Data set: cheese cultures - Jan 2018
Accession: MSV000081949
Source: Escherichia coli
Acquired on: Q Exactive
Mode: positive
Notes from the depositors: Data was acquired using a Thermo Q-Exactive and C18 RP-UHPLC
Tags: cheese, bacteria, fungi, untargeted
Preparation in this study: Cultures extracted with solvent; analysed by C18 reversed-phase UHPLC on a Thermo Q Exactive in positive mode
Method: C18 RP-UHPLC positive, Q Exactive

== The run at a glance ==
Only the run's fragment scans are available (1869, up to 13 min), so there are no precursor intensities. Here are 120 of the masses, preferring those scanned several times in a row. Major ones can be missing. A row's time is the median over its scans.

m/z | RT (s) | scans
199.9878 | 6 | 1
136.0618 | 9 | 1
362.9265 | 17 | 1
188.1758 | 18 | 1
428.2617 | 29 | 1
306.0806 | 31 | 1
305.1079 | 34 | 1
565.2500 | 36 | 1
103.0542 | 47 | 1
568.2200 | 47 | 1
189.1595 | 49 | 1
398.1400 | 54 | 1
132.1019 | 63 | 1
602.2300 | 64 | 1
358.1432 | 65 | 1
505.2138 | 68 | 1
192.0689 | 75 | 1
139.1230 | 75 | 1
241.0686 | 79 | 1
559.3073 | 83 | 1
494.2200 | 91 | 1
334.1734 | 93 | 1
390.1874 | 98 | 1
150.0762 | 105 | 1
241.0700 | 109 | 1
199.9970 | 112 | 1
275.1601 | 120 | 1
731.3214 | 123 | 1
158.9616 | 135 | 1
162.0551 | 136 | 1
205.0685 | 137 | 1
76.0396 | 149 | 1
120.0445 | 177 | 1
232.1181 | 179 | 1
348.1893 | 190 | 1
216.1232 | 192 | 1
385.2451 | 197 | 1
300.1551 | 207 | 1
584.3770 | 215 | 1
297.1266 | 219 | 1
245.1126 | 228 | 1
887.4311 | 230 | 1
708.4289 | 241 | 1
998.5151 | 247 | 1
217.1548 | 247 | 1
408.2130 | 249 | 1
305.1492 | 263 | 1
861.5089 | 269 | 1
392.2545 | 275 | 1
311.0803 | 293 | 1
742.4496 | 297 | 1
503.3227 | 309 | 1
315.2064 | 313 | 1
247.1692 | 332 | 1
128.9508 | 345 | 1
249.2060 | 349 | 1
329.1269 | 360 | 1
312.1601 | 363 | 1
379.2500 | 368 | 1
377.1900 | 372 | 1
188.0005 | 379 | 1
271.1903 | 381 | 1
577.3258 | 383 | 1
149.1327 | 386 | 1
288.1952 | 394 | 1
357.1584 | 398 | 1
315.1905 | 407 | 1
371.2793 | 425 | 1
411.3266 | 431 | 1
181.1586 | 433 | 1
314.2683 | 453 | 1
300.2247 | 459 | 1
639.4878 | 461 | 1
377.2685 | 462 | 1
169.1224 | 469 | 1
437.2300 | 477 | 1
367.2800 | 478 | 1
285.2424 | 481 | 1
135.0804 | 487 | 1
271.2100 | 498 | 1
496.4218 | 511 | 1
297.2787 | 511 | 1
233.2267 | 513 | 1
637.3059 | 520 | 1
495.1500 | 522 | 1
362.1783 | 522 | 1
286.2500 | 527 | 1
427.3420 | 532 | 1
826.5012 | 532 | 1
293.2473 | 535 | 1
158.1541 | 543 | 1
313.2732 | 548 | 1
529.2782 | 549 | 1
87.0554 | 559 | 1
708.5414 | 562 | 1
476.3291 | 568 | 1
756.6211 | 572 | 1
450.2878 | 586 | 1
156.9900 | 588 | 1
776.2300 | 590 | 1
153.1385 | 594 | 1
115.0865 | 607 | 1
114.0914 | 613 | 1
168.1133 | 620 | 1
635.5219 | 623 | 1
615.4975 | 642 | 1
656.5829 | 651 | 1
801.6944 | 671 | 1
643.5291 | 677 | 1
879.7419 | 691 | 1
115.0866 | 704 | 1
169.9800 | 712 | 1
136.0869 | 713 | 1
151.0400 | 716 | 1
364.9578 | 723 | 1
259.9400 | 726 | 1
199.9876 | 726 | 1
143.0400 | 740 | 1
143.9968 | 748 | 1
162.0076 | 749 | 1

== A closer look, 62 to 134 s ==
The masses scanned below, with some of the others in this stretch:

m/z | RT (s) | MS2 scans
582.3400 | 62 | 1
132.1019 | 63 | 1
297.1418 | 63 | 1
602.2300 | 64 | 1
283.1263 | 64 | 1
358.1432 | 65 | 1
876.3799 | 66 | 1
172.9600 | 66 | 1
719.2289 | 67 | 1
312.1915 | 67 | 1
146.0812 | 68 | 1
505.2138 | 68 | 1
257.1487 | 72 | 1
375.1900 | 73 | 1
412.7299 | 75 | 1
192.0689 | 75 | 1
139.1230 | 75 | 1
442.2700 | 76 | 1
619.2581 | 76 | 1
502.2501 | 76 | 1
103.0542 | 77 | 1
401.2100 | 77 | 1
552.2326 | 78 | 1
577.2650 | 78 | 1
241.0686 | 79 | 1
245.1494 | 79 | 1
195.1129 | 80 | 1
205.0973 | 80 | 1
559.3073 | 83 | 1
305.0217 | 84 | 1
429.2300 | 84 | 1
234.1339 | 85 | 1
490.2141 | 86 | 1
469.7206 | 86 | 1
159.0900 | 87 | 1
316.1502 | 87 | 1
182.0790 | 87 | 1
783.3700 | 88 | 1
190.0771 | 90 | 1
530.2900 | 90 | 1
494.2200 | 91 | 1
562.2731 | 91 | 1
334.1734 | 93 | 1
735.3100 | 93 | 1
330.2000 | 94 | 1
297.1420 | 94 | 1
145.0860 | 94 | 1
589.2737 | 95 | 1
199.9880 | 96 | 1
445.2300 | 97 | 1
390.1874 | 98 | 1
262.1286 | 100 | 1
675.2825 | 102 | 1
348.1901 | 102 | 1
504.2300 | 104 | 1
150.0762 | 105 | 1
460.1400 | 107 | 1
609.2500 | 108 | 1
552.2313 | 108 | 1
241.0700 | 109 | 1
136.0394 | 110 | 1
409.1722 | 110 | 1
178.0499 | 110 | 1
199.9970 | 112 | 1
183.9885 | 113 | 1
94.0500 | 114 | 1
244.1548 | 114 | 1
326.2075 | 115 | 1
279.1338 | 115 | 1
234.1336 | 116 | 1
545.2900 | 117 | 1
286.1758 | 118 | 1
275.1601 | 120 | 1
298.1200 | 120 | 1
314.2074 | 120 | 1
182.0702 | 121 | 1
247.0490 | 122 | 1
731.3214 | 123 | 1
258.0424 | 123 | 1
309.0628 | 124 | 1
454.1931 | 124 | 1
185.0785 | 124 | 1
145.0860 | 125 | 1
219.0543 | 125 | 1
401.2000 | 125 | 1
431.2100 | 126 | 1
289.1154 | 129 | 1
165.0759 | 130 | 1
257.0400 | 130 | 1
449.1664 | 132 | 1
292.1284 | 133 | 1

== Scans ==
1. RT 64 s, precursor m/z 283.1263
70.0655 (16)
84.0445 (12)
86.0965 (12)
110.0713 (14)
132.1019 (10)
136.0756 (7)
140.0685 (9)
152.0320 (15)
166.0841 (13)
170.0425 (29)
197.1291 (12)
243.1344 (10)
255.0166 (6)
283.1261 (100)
Tentative composition C11H20N2NaO5+. (p = 0.69). Likely class: Carboxylic acids and derivatives.
Ranked candidates for C11H20N2O5 [M+Na]+:
  gamma-Glutamylleucine, CC(C)CC(NC(=O)CCC(N)C(=O)O)C(=O)O 0.08
  Isoleucylglutamate, CCC(C)C(N)C(=O)NC(CCC(=O)O)C(=O)O 0.06
  Glu-Leu, CC(C)CC(NC(=O)C(N)CCC(=O)O)C(=O)O 0.05
  Leu-Glu, CC(C)CC(N)C(=O)NC(CCC(=O)O)C(=O)O 0.03
  not listed 0.78
Peak formulas, by exact mass:
  70.0655 C4H8N+
  84.0445 C4H6NO+
  86.0965 C5H12N+
  132.1019 C6H14NO2+
  136.0756 C8H10NO+
  140.0685 C5H11NNaO2+
  152.0320 C5H7NNaO3+
  166.0841 C7H13NNaO2+
  170.0425 C5H9NNaO4+
  197.1291 C10H17N2O2+ (CH3NaO3 lost)
  243.1344 C11H19N2O4+ (HNaO lost)
  283.1261 C11H20N2NaO5+ (precursor)

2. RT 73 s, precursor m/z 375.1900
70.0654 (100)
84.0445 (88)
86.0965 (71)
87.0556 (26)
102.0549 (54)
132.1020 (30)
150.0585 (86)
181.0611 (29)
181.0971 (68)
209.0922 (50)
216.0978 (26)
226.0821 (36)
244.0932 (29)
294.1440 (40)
Small ions: 132.1020 C6H14NO2+, 102.0549 C4H8NO2+, 87.0556 C3H7N2O+, 86.0965 C5H12N+, 84.0445 C4H6NO+, 70.0654 C4H8N+. Commonly read as 86.0965 (leucine or isoleucine immonium), 84.0445 (glutamate or glutamine fragment), 70.0654 (proline immonium), though other structures fit. No formula scored well. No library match.

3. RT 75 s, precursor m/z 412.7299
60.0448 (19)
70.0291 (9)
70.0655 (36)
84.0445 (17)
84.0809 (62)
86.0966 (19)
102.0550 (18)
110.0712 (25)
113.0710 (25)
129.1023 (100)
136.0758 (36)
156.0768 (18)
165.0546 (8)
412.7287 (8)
Small ions: 156.0768 C6H10N3O2+, 136.0758 C8H10NO+, 129.1023 C6H13N2O+, 113.0710 C5H9N2O+, 110.0712 C5H8N3+, 102.0550 C4H8NO2+, 86.0966 C5H12N+, 84.0809 C5H10N+, 84.0445 C4H6NO+, 70.0655 C4H8N+, 70.0291 C3H4NO+, 60.0448 C2H6NO+. Commonly read as 136.0758 (tyrosine immonium), 110.0712 (histidine immonium), 86.0966 (leucine or isoleucine immonium), though other structures fit. No formula scored well. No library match.

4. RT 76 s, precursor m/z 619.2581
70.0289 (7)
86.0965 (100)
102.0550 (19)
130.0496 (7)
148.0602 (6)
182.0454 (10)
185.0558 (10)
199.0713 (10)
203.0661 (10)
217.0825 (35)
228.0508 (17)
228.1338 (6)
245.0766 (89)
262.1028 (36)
Small ions: 130.0496 C5H8NO3+, 102.0550 C4H8NO2+, 86.0965 C5H12N+, 70.0289 C3H4NO+. Commonly read as 86.0965 (leucine or isoleucine immonium), though other structures fit. No formula scored well. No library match.

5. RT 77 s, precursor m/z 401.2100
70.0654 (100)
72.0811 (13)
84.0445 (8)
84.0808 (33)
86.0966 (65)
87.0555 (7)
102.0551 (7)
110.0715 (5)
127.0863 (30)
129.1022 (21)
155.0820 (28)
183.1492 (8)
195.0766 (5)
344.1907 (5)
Candidate ion formulas, none certain: C19H33N2O5S+ 0.51. Top candidate: [M+H]+ of C19H32N2O5S. Assuming C19H33N2O5S+: fragments: 344.1907 C17H30NO4S+, 195.0766 C9H11N2O3+, 183.1492 C10H19N2O+, 155.0820 C7H11N2O2+, 129.1022 C6H13N2O+, 127.0863 C6H11N2O+, 102.0551 C4H8NO2+, 87.0555 C3H7N2O+, 86.0966 C5H12N+, 84.0808 C5H10N+, 84.0445 C4H6NO+, 72.0811 C4H10N+, 70.0654 C4H8N+. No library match.

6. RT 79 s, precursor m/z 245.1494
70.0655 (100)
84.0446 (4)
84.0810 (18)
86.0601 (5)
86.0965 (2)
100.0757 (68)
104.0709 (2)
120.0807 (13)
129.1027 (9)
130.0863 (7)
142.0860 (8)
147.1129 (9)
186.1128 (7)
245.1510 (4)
Ion C11H21N2O4+, likely [M+H]+ of C11H20N2O4; structure open. (p = 0.88). Likely class: Carboxylic acids and derivatives. This scan alone may not settle the call.
Ranked candidates for C11H20N2O4 [M+H]+:
  CC(=O)NCCCCC(=O)NCCCC(=O)O (in silico) 0.10
  CC(=O)NCCCC(=O)NC(C(=O)O)C(C)C (in silico) 0.07
  not listed 0.83
Peak formulas, by exact mass:
  70.0655 C4H8N+
  84.0810 C5H10N+
  86.0601 C4H8NO+
  100.0757 C5H10NO+
  120.0807 C8H10N+
  129.1027 C6H13N2O+
  130.0863 C6H12NO2+
  142.0860 C7H12NO2+
  147.1129 C6H15N2O2+ (C5H6O2 lost)
  186.1128 C9H16NO3+ (C2H5NO lost)
  245.1510 C11H21N2O4+ (precursor)

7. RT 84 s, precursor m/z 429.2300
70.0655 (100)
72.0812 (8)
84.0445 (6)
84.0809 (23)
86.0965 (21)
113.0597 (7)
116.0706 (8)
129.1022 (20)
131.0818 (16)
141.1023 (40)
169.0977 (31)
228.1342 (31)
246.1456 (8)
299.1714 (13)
Small ions: 169.0977 C8H13N2O2+, 141.1023 C7H13N2O+, 131.0818 C5H11N2O2+, 129.1022 C6H13N2O+, 116.0706 C5H10NO2+, 113.0597 C6H9O2+, 86.0965 C5H12N+, 84.0809 C5H10N+, 84.0445 C4H6NO+, 72.0812 C4H10N+, 70.0655 C4H8N+. Commonly read as 86.0965 (leucine or isoleucine immonium), 84.0809 (lysine or pipecolate immonium), 70.0655 (proline immonium), though other structures fit. No formula scored well. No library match.

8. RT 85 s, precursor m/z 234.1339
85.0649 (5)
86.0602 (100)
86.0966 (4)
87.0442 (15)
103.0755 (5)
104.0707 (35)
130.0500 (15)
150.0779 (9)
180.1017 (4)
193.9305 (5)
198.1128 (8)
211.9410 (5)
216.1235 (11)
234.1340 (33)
[M+H]+, C10H19NO5, CC(C)(CO)C(O)C(=O)NCCCC(=O)O, Hopantenic acid [level 2]. (Organic acids and derivatives / Carboxylic acids and derivatives).
Peak formulas, by exact mass:
  85.0649 C5H9O+
  86.0602 C4H8NO+
  87.0442 C4H7O2+ from *CCCC(=O)O
  103.0755 C5H11O2+ from *C(O)C(C)(C)CO
  104.0707 C4H10NO2+ from *NCCCC(=O)O
  130.0500 C5H8NO3+ from *C(=O)NCCCC(=O)O
  180.1017 C10H14NO2+ (3 H2O lost)
  198.1128 C10H16NO3+ (2 H2O lost)
  216.1235 C10H18NO4+ (H2O lost)
  234.1340 C10H20NO5+ (precursor)

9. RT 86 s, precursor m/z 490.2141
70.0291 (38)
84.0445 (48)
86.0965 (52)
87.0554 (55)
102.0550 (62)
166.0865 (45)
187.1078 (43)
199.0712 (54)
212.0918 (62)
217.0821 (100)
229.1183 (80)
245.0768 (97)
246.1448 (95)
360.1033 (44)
Ion C19H32N5O10+, likely [M+H]+ of C19H31N5O10; structure open. (p = 0.99). Likely class: Polypeptides.
Peak formulas, by exact mass:
  70.0291 C3H4NO+
  84.0445 C4H6NO+
  86.0965 C5H12N+
  87.0554 C3H7N2O+
  102.0550 C4H8NO2+
  166.0865 C9H12NO2+
  187.1078 C8H15N2O3+
  199.0712 C8H11N2O4+
  212.0918 C10H14NO4+
  217.0821 C8H13N2O5+
  229.1183 C10H17N2O4+
  245.0768 C9H13N2O6+
  246.1448 C10H20N3O4+
  360.1033 C13H18N3O9+

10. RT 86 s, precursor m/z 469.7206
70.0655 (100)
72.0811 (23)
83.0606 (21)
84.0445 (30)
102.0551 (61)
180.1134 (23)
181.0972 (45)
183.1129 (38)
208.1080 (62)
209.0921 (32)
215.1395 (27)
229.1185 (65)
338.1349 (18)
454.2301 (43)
Small ions: 102.0551 C4H8NO2+, 84.0445 C4H6NO+, 83.0606 C4H7N2+, 72.0811 C4H10N+, 70.0655 C4H8N+. Commonly read as 84.0445 (glutamate or glutamine fragment), 70.0655 (proline immonium), though other structures fit. No formula scored well. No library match.

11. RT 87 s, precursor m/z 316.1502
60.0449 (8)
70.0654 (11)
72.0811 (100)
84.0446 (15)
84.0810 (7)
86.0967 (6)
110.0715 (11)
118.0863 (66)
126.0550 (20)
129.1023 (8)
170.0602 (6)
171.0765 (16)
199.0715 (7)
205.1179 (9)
The ion is C13H22N3O6+. (p = 0.99).
Peak formulas, by exact mass:
  60.0449 C2H6NO+
  70.0654 C4H8N+
  72.0811 C4H10N+
  84.0446 C4H6NO+
  84.0810 C5H10N+
  86.0967 C5H12N+
  110.0715 C5H8N3+
  118.0863 C5H12NO2+
  126.0550 C6H8NO2+
  129.1023 C6H13N2O+
  170.0602 C11H8NO+
  171.0765 C7H11N2O3+
  199.0715 C8H11N2O4+
  205.1179 C8H17N2O4+

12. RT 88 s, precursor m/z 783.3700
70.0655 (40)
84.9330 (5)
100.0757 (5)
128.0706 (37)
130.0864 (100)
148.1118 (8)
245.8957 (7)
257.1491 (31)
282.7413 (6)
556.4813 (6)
Small ions: 148.1118 C10H14N+, 130.0864 C6H12NO2+, 128.0706 C6H10NO2+, 100.0757 C5H10NO+, 70.0655 C4H8N+. Commonly read as 70.0655 (proline immonium), though other structures fit. No formula scored well. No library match.

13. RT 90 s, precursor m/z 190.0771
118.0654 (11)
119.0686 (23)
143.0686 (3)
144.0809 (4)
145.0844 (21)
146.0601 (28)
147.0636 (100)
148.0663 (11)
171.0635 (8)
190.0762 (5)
Likely siloxane background ion. (p = 0.95)

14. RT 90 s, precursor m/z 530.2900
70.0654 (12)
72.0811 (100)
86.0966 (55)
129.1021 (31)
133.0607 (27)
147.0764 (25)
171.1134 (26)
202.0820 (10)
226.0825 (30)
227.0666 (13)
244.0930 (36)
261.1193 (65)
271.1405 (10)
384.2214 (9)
Small ions: 171.1134 C8H15N2O2+, 147.0764 C5H11N2O3+, 129.1021 C6H13N2O+, 86.0966 C5H12N+, 72.0811 C4H10N+, 70.0654 C4H8N+. Commonly read as 86.0966 (leucine or isoleucine immonium), though other structures fit. Candidate ion formulas, none certain: C25H44N3O7S+ 0.36. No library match.

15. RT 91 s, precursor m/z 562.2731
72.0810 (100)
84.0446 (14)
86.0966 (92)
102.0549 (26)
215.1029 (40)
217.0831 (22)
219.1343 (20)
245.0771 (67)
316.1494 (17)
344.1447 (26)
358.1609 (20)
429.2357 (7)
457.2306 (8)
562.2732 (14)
Ion C23H40N5O11+, likely [M+H]+ of C23H39N5O11; structure open. (p = 0.94).
Peak formulas, by exact mass:
  72.0810 C4H10N+
  84.0446 C4H6NO+
  86.0966 C5H12N+
  102.0549 C4H8NO2+
  215.1029 C9H15N2O4+
  219.1343 C9H19N2O4+
  245.0771 C9H13N2O6+
  316.1494 C13H22N3O6+
  344.1447 C14H22N3O7+
  358.1609 C15H24N3O7+
  429.2357 C19H33N4O7+
  457.2306 C20H33N4O8+
  562.2732 C23H40N5O11+ (precursor)

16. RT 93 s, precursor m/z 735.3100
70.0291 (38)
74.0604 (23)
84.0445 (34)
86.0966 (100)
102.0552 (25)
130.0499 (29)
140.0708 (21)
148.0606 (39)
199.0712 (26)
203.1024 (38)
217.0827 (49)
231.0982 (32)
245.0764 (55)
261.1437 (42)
Small ions: 148.0606 C5H10NO4+, 140.0708 C7H10NO2+, 130.0499 C5H8NO3+, 102.0552 C4H8NO2+, 86.0966 C5H12N+, 84.0445 C4H6NO+, 74.0604 C3H8NO+, 70.0291 C3H4NO+. Commonly read as 86.0966 (leucine or isoleucine immonium), 84.0445 (glutamate or glutamine fragment), though other structures fit. No formula scored well. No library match.

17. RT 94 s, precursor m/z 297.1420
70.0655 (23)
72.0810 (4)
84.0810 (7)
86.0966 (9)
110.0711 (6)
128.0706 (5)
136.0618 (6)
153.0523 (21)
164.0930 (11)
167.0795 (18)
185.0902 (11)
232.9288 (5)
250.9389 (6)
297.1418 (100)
Ion C12H22N2NaO5+, likely [M+Na]+ of C12H22N2O5; structure open. (p = 0.89). Likely class: Carboxylic acids and derivatives. Another ion of the same compound would help confirm this.
Peak formulas, by exact mass:
  70.0655 C4H8N+
  72.0810 C4H10N+
  84.0810 C5H10N+
  86.0966 C5H12N+
  128.0706 C6H10NO2+
  153.0523 C6H10NaO3+
  167.0795 C6H12N2NaO2+
  185.0902 C6H14N2NaO3+
  297.1418 C12H22N2NaO5+ (precursor)

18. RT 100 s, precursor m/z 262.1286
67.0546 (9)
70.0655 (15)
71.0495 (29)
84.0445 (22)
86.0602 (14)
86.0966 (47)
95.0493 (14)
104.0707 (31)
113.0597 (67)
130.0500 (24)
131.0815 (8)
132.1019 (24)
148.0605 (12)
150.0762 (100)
C11H20NO6+ fits the precursor's mass; [M+H]+ of C11H19NO6. Structure not assigned.
Peak formulas, by exact mass:
  67.0546 C5H7+
  70.0655 C4H8N+
  71.0495 C4H7O+
  84.0445 C4H6NO+
  86.0602 C4H8NO+
  86.0966 C5H12N+
  95.0493 C6H7O+
  104.0707 C4H10NO2+
  113.0597 C6H9O2+
  130.0500 C5H8NO3+
  132.1019 C6H14NO2+
  148.0605 C5H10NO4+
  150.0762 C5H12NO4+

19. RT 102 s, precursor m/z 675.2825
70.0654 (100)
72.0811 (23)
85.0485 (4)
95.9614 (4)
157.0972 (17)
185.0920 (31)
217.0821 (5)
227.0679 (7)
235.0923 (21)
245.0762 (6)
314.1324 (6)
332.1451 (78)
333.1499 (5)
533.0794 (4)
Ion C27H43N6O14+, likely [M+H]+ of C27H42N6O14; structure open. (p = 0.91).
Ranked candidates for C27H42N6O14 [M+H]+:
  CC(C)C(NC(=O)C(CC(=O)O)NC(=O)C(N)CCC(=O)O)C(=O)N1CCCC1C(=O)NC(CO)C(=O)NC(CCC(=O)O)C(=O)O (in silico) 0.10
  not listed 0.90
Peak formulas, by exact mass:
  70.0654 C4H8N+
  72.0811 C4H10N+
  157.0972 C7H13N2O2+
  185.0920 C8H13N2O3+
  217.0821 C8H13N2O5+
  227.0679 C10H7N6O+
  235.0923 C8H15N2O6+
  245.0762 C9H13N2O6+
  332.1451 C13H22N3O7+

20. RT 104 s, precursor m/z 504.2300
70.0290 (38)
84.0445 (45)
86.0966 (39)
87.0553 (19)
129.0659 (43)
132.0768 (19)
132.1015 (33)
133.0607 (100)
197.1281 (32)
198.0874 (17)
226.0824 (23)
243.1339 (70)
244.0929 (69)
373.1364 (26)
Ion C20H34N5O10+, likely [M+H]+ of C20H33N5O10; structure open. (p = 0.97).
Peak formulas, by exact mass:
  70.0290 C3H4NO+
  84.0445 C4H6NO+
  86.0966 C5H12N+
  87.0553 C3H7N2O+
  129.0659 C5H9N2O2+
  132.0768 C4H10N3O2+
  132.1015 C6H14NO2+
  133.0607 C4H9N2O3+
  197.1281 C10H17N2O2+
  198.0874 C8H12N3O3+
  226.0824 C9H12N3O4+
  243.1339 C11H19N2O4+
  244.0929 C9H14N3O5+
  373.1364 C14H21N4O8+

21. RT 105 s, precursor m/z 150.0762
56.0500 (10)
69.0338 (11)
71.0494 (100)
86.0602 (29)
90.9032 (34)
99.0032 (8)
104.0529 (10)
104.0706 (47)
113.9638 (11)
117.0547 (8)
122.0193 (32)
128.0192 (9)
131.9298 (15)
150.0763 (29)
Ion C5H12NO4+, likely [M+H]+ of C5H11NO4; structure open. (p = 0.99).
Peak formulas, by exact mass:
  56.0500 C3H6N+ (C2H6O4 lost)
  69.0338 C4H5O+
  71.0494 C4H7O+ (CH5NO3 lost)
  86.0602 C4H8NO+ (CH2O2 + H2O lost)
  104.0706 C4H10NO2+ (CH2O2 lost)
  150.0763 C5H12NO4+ (precursor)

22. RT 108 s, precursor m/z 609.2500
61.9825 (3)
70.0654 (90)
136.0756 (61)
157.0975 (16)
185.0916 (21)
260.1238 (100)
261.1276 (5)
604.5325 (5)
Ion C26H37N6O11+, likely [M+H]+ of C26H36N6O11; structure open. (p = 0.94). Likely class: Polypeptides.
Peak formulas, by exact mass:
  70.0654 C4H8N+
  136.0756 C8H10NO+
  157.0975 C7H13N2O2+
  185.0916 C8H13N2O3+
  260.1238 C10H18N3O5+

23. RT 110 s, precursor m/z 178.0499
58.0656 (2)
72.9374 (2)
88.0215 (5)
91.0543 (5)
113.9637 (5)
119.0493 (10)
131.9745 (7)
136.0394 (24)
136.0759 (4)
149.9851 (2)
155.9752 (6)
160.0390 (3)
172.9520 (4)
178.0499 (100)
The ion is C9H8NO3+. (p = 0.92).
Peak formulas, by exact mass:
  91.0543 C7H7+ (C2HNO3 lost)
  119.0493 C8H7O+ (CHNO2 lost)
  136.0394 C7H6NO2+ (C2H2O lost)
  160.0390 C9H6NO2+ (H2O lost)
  178.0499 C9H8NO3+ (precursor)

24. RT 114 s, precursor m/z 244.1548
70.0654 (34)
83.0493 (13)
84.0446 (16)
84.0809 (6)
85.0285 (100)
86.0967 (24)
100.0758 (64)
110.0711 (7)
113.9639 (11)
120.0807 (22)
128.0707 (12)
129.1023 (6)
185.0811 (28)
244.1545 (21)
Lipid: CAR 5:1 (C12H21NO4, [M+H]+).
Peak formulas, by exact mass:
  70.0654 C4H8N+
  83.0493 C5H7O+
  84.0446 C4H6NO+
  84.0809 C5H10N+
  85.0285 C4H5O2+
  86.0967 C5H12N+
  100.0758 C5H10NO+
  120.0807 C8H10N+
  128.0707 C6H10NO2+
  185.0811 C9H13O4+ (C3H9N lost)
  244.1545 C12H22NO4+ (precursor)

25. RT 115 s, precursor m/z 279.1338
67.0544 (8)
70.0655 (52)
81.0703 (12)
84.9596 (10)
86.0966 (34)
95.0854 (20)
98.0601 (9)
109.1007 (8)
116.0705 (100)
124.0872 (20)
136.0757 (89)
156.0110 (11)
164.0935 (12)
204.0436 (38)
Ion C14H19N2O4+, likely [M+H]+ of C14H18N2O4; structure open. (p = 0.81). Likely class: Carboxylic acids and derivatives.
Ranked candidates for C14H18N2O4 [M+H]+:
  tyrosyl-proline, NC(Cc1ccc(O)cc1)C(=O)N1CCCC1C(=O)O 0.31
  not listed 0.69
Peak formulas, by exact mass:
  67.0544 C5H7+
  70.0655 C4H8N+
  81.0703 C6H9+
  86.0966 C5H12N+
  95.0854 C7H11+
  98.0601 C5H8NO+
  109.1007 C8H13+
  116.0705 C5H10NO2+
  136.0757 C8H10NO+

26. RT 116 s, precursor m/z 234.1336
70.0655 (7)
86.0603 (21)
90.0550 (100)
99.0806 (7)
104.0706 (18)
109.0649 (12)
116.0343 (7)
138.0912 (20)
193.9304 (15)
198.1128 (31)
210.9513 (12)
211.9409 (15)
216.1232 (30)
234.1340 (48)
Ion C10H20NO5+, likely [M+H]+ of C10H19NO5; structure open. (p = 0.95).
Ranked candidates for C10H19NO5 [M+H]+:
  CC(O)C(C)(C)C(O)C(=O)NCCC(=O)O 0.20
  CCC(C)(CO)C(O)C(=O)NCCC(=O)O (in silico) 0.10
  CC(C)(CCO)C(O)C(=O)NCCC(=O)O 0.03
  not listed 0.67
Peak formulas, by exact mass:
  70.0655 C4H8N+
  86.0603 C4H8NO+
  90.0550 C3H8NO2+
  99.0806 C6H11O+
  104.0706 C4H10NO2+
  109.0649 C7H9O+
  116.0343 C4H6NO3+
  138.0912 C8H12NO+
  198.1128 C10H16NO3+ (2 H2O lost)
  216.1232 C10H18NO4+ (H2O lost)
  234.1340 C10H20NO5+ (precursor)

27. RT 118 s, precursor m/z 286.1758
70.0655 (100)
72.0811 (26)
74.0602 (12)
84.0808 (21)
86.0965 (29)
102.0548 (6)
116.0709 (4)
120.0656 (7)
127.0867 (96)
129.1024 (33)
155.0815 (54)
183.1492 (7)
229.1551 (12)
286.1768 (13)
Ion C13H24N3O4+, likely [M+H]+ of C13H23N3O4; structure open. (p = 0.98).
Ranked candidates for C13H23N3O4 [M+H]+:
  Gly-Pro-Ile, CCC(C)C(NC(=O)C1CCCN1C(=O)CN)C(=O)O 0.16
  Gly-Pro-Leu, CC(C)CC(NC(=O)C1CCCN1C(=O)CN)C(=O)O 0.10
  not listed 0.74
Peak formulas, by exact mass:
  70.0655 C4H8N+
  72.0811 C4H10N+
  74.0602 C3H8NO+
  84.0808 C5H10N+
  86.0965 C5H12N+
  102.0548 C4H8NO2+
  116.0709 C5H10NO2+
  120.0656 C4H10NO3+
  127.0867 C6H11N2O+
  129.1024 C6H13N2O+
  155.0815 C7H11N2O2+
  183.1492 C10H19N2O+
  229.1551 C11H21N2O3+ (C2H3NO lost)
  286.1768 C13H24N3O4+ (precursor)

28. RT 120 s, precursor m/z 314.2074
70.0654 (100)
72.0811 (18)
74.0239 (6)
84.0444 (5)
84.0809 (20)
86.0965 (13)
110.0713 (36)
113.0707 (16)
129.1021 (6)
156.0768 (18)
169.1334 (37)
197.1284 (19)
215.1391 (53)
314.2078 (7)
Ion C15H28N3O4+, likely [M+H]+ of C15H27N3O4; structure open. (p = 0.95).
Ranked candidates for C15H27N3O4 [M+H]+:
  Val-Pro-Val, CC(C)C(N)C(=O)N1CCCC1C(=O)NC(C(=O)O)C(C)C 0.22
  Pro-Val-Val, CC(C)C(NC(=O)C(NC(=O)C1CCCN1)C(C)C)C(=O)O 0.08
  Val-Val-Pro, CC(C)C(N)C(=O)NC(C(=O)N1CCCC1C(=O)O)C(C)C 0.06
  not listed 0.64
Peak formulas, by exact mass:
  70.0654 C4H8N+
  72.0811 C4H10N+
  74.0239 C2H4NO2+
  84.0444 C4H6NO+
  84.0809 C5H10N+
  86.0965 C5H12N+
  110.0713 C5H8N3+
  113.0707 C5H9N2O+
  129.1021 C6H13N2O+
  156.0768 C6H10N3O2+
  169.1334 C9H17N2O+
  197.1284 C10H17N2O2+
  215.1391 C10H19N2O3+ (C5H9NO lost)
  314.2078 C15H28N3O4+ (precursor)

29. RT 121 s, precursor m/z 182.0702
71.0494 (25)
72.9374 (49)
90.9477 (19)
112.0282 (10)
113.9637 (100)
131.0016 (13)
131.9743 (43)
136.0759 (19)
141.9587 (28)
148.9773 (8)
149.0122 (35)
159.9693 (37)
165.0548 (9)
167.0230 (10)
Small ions: 136.0759 C8H10NO+, 71.0494 C4H7O+. Commonly read as 136.0759 (tyrosine immonium), though other structures fit. No formula scored well. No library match.

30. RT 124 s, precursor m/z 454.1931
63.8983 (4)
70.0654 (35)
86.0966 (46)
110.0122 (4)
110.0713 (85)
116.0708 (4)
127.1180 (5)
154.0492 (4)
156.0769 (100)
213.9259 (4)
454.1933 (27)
Small ions: 156.0769 C6H10N3O2+, 110.0713 C5H8N3+, 86.0966 C5H12N+, 70.0654 C4H8N+. Commonly read as 110.0713 (histidine immonium), 86.0966 (leucine or isoleucine immonium), 70.0654 (proline immonium), though other structures fit. Candidate ion formulas, none certain: C19H28N5O8+ 0.17. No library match.

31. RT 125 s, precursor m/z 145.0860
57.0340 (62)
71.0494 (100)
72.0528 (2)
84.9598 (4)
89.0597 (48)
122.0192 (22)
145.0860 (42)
The ion is C7H13O3+. (p = 1.00).
Peak formulas, by exact mass:
  57.0340 C3H5O+ (C4H8O2 lost)
  71.0494 C4H7O+ (C3H6O2 lost)
  89.0597 C4H9O2+ (C3H4O lost)
  145.0860 C7H13O3+ (precursor)

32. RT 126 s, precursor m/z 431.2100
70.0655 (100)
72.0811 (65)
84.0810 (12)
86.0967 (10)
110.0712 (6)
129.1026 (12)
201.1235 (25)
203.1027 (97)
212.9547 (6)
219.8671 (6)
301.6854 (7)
Small ions: 129.1026 C6H13N2O+, 110.0712 C5H8N3+, 86.0967 C5H12N+, 84.0810 C5H10N+, 72.0811 C4H10N+, 70.0655 C4H8N+. Commonly read as 70.0655 (proline immonium), though other structures fit. No formula scored well. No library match.

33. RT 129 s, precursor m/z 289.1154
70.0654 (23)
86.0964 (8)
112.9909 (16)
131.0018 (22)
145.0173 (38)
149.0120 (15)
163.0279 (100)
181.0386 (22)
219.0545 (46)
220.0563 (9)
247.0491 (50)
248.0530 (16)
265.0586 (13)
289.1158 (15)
The ion is C13H18N2NaO4+. Another ion of the same compound would help confirm this.

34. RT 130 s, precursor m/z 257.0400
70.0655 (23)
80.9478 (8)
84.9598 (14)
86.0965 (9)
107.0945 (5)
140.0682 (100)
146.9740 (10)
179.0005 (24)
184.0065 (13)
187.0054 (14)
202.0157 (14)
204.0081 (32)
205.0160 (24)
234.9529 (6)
No formula scored well. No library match.

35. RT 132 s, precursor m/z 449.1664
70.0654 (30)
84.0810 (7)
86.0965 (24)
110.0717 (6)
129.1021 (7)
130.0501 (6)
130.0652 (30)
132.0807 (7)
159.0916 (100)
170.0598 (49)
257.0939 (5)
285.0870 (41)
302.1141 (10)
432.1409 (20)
The ion is C20H25N4O8+. (p = 1.00).
Peak formulas, by exact mass:
  70.0654 C4H8N+
  84.0810 C5H10N+
  86.0965 C5H12N+
  110.0717 C5H8N3+
  129.1021 C6H13N2O+
  130.0501 C5H8NO3+
  130.0652 C9H8N+
  132.0807 C9H10N+
  159.0916 C10H11N2+
  170.0598 C11H8NO+
  285.0870 C15H13N2O4+
  302.1141 C15H16N3O4+
  432.1409 C20H22N3O8+ (NH3 lost)

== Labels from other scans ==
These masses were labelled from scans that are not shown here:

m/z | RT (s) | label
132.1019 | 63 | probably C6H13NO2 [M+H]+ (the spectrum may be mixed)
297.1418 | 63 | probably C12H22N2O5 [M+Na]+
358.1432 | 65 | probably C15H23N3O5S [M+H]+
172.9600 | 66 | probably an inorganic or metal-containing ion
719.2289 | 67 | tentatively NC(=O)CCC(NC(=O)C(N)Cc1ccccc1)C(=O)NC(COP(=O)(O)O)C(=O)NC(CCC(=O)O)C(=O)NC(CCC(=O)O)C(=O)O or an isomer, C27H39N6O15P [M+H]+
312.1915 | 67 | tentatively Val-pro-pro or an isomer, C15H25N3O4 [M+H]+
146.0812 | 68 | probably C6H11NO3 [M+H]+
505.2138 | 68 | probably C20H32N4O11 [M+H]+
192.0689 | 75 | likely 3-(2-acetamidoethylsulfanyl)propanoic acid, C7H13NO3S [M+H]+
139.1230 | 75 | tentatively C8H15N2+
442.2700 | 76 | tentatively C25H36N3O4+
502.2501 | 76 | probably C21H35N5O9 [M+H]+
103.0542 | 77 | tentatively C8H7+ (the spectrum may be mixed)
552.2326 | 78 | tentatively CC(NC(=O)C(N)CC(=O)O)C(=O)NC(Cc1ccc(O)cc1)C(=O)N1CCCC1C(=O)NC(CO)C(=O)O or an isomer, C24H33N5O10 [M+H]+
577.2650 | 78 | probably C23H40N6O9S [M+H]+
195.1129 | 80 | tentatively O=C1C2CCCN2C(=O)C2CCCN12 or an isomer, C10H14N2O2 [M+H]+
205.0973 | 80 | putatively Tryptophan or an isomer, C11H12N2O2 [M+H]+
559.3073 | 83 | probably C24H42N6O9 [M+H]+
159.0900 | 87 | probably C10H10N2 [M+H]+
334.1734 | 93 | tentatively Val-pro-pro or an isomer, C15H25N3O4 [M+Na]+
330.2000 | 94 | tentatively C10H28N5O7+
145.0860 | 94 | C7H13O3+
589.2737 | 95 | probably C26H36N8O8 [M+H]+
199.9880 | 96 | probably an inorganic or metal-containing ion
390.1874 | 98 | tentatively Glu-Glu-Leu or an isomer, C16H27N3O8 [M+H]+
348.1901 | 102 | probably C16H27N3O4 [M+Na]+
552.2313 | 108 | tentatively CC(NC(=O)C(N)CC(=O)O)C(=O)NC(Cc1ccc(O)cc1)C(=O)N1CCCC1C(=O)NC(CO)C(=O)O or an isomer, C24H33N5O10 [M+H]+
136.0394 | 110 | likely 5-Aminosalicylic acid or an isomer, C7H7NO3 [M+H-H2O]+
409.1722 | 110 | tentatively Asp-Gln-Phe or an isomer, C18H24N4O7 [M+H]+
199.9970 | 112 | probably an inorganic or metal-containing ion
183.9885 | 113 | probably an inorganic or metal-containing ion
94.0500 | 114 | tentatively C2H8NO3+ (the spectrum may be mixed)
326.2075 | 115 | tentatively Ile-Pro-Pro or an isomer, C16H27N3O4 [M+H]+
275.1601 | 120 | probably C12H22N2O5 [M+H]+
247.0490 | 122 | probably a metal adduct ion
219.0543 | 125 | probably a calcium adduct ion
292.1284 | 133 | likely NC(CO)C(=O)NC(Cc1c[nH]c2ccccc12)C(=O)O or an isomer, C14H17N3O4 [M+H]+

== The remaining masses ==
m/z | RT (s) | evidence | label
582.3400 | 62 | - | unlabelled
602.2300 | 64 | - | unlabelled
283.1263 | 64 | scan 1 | tentatively C11H20N2NaO5+
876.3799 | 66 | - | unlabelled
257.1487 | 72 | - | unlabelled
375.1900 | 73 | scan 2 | unlabelled
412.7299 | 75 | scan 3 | unlabelled
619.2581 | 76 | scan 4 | unlabelled
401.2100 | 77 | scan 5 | unlabelled
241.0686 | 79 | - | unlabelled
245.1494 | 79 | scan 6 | probably C11H20N2O4 [M+H]+
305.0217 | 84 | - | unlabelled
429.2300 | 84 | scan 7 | unlabelled
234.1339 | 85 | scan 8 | putatively Hopantenic acid, C10H19NO5 [M+H]+
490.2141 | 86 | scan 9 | probably C19H31N5O10 [M+H]+
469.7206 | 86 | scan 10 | unlabelled
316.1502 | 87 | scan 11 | C13H22N3O6+
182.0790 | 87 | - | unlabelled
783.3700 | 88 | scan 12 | unlabelled
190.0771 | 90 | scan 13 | probably a siloxane background ion
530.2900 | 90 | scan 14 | unlabelled
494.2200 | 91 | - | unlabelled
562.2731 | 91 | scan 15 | probably C23H39N5O11 [M+H]+
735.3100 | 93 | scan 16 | unlabelled
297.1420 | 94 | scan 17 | probably C12H22N2O5 [M+Na]+
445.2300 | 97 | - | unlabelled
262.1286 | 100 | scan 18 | probably C11H19NO6 [M+H]+
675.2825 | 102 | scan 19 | probably C27H42N6O14 [M+H]+
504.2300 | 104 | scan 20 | probably C20H33N5O10 [M+H]+
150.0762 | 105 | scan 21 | probably C5H11NO4 [M+H]+
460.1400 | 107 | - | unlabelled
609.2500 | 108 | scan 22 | probably C26H36N6O11 [M+H]+
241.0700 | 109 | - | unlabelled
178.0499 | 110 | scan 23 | C9H8NO3+
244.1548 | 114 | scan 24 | CAR 5:1, C12H21NO4 [M+H]+
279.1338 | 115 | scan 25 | probably C14H18N2O4 [M+H]+
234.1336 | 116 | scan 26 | probably C10H19NO5 [M+H]+
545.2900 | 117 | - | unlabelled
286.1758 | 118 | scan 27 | probably C13H23N3O4 [M+H]+
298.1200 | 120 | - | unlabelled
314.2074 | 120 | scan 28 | probably C15H27N3O4 [M+H]+
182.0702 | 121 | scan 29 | unlabelled
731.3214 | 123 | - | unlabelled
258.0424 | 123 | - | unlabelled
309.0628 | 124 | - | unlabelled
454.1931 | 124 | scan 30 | unlabelled
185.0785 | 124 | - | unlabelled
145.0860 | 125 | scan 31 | C7H13O3+
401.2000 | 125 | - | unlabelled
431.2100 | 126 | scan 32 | unlabelled
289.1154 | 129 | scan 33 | probably C13H18N2NaO4+
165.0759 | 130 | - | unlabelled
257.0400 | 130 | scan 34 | unlabelled
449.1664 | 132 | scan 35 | C20H25N4O8+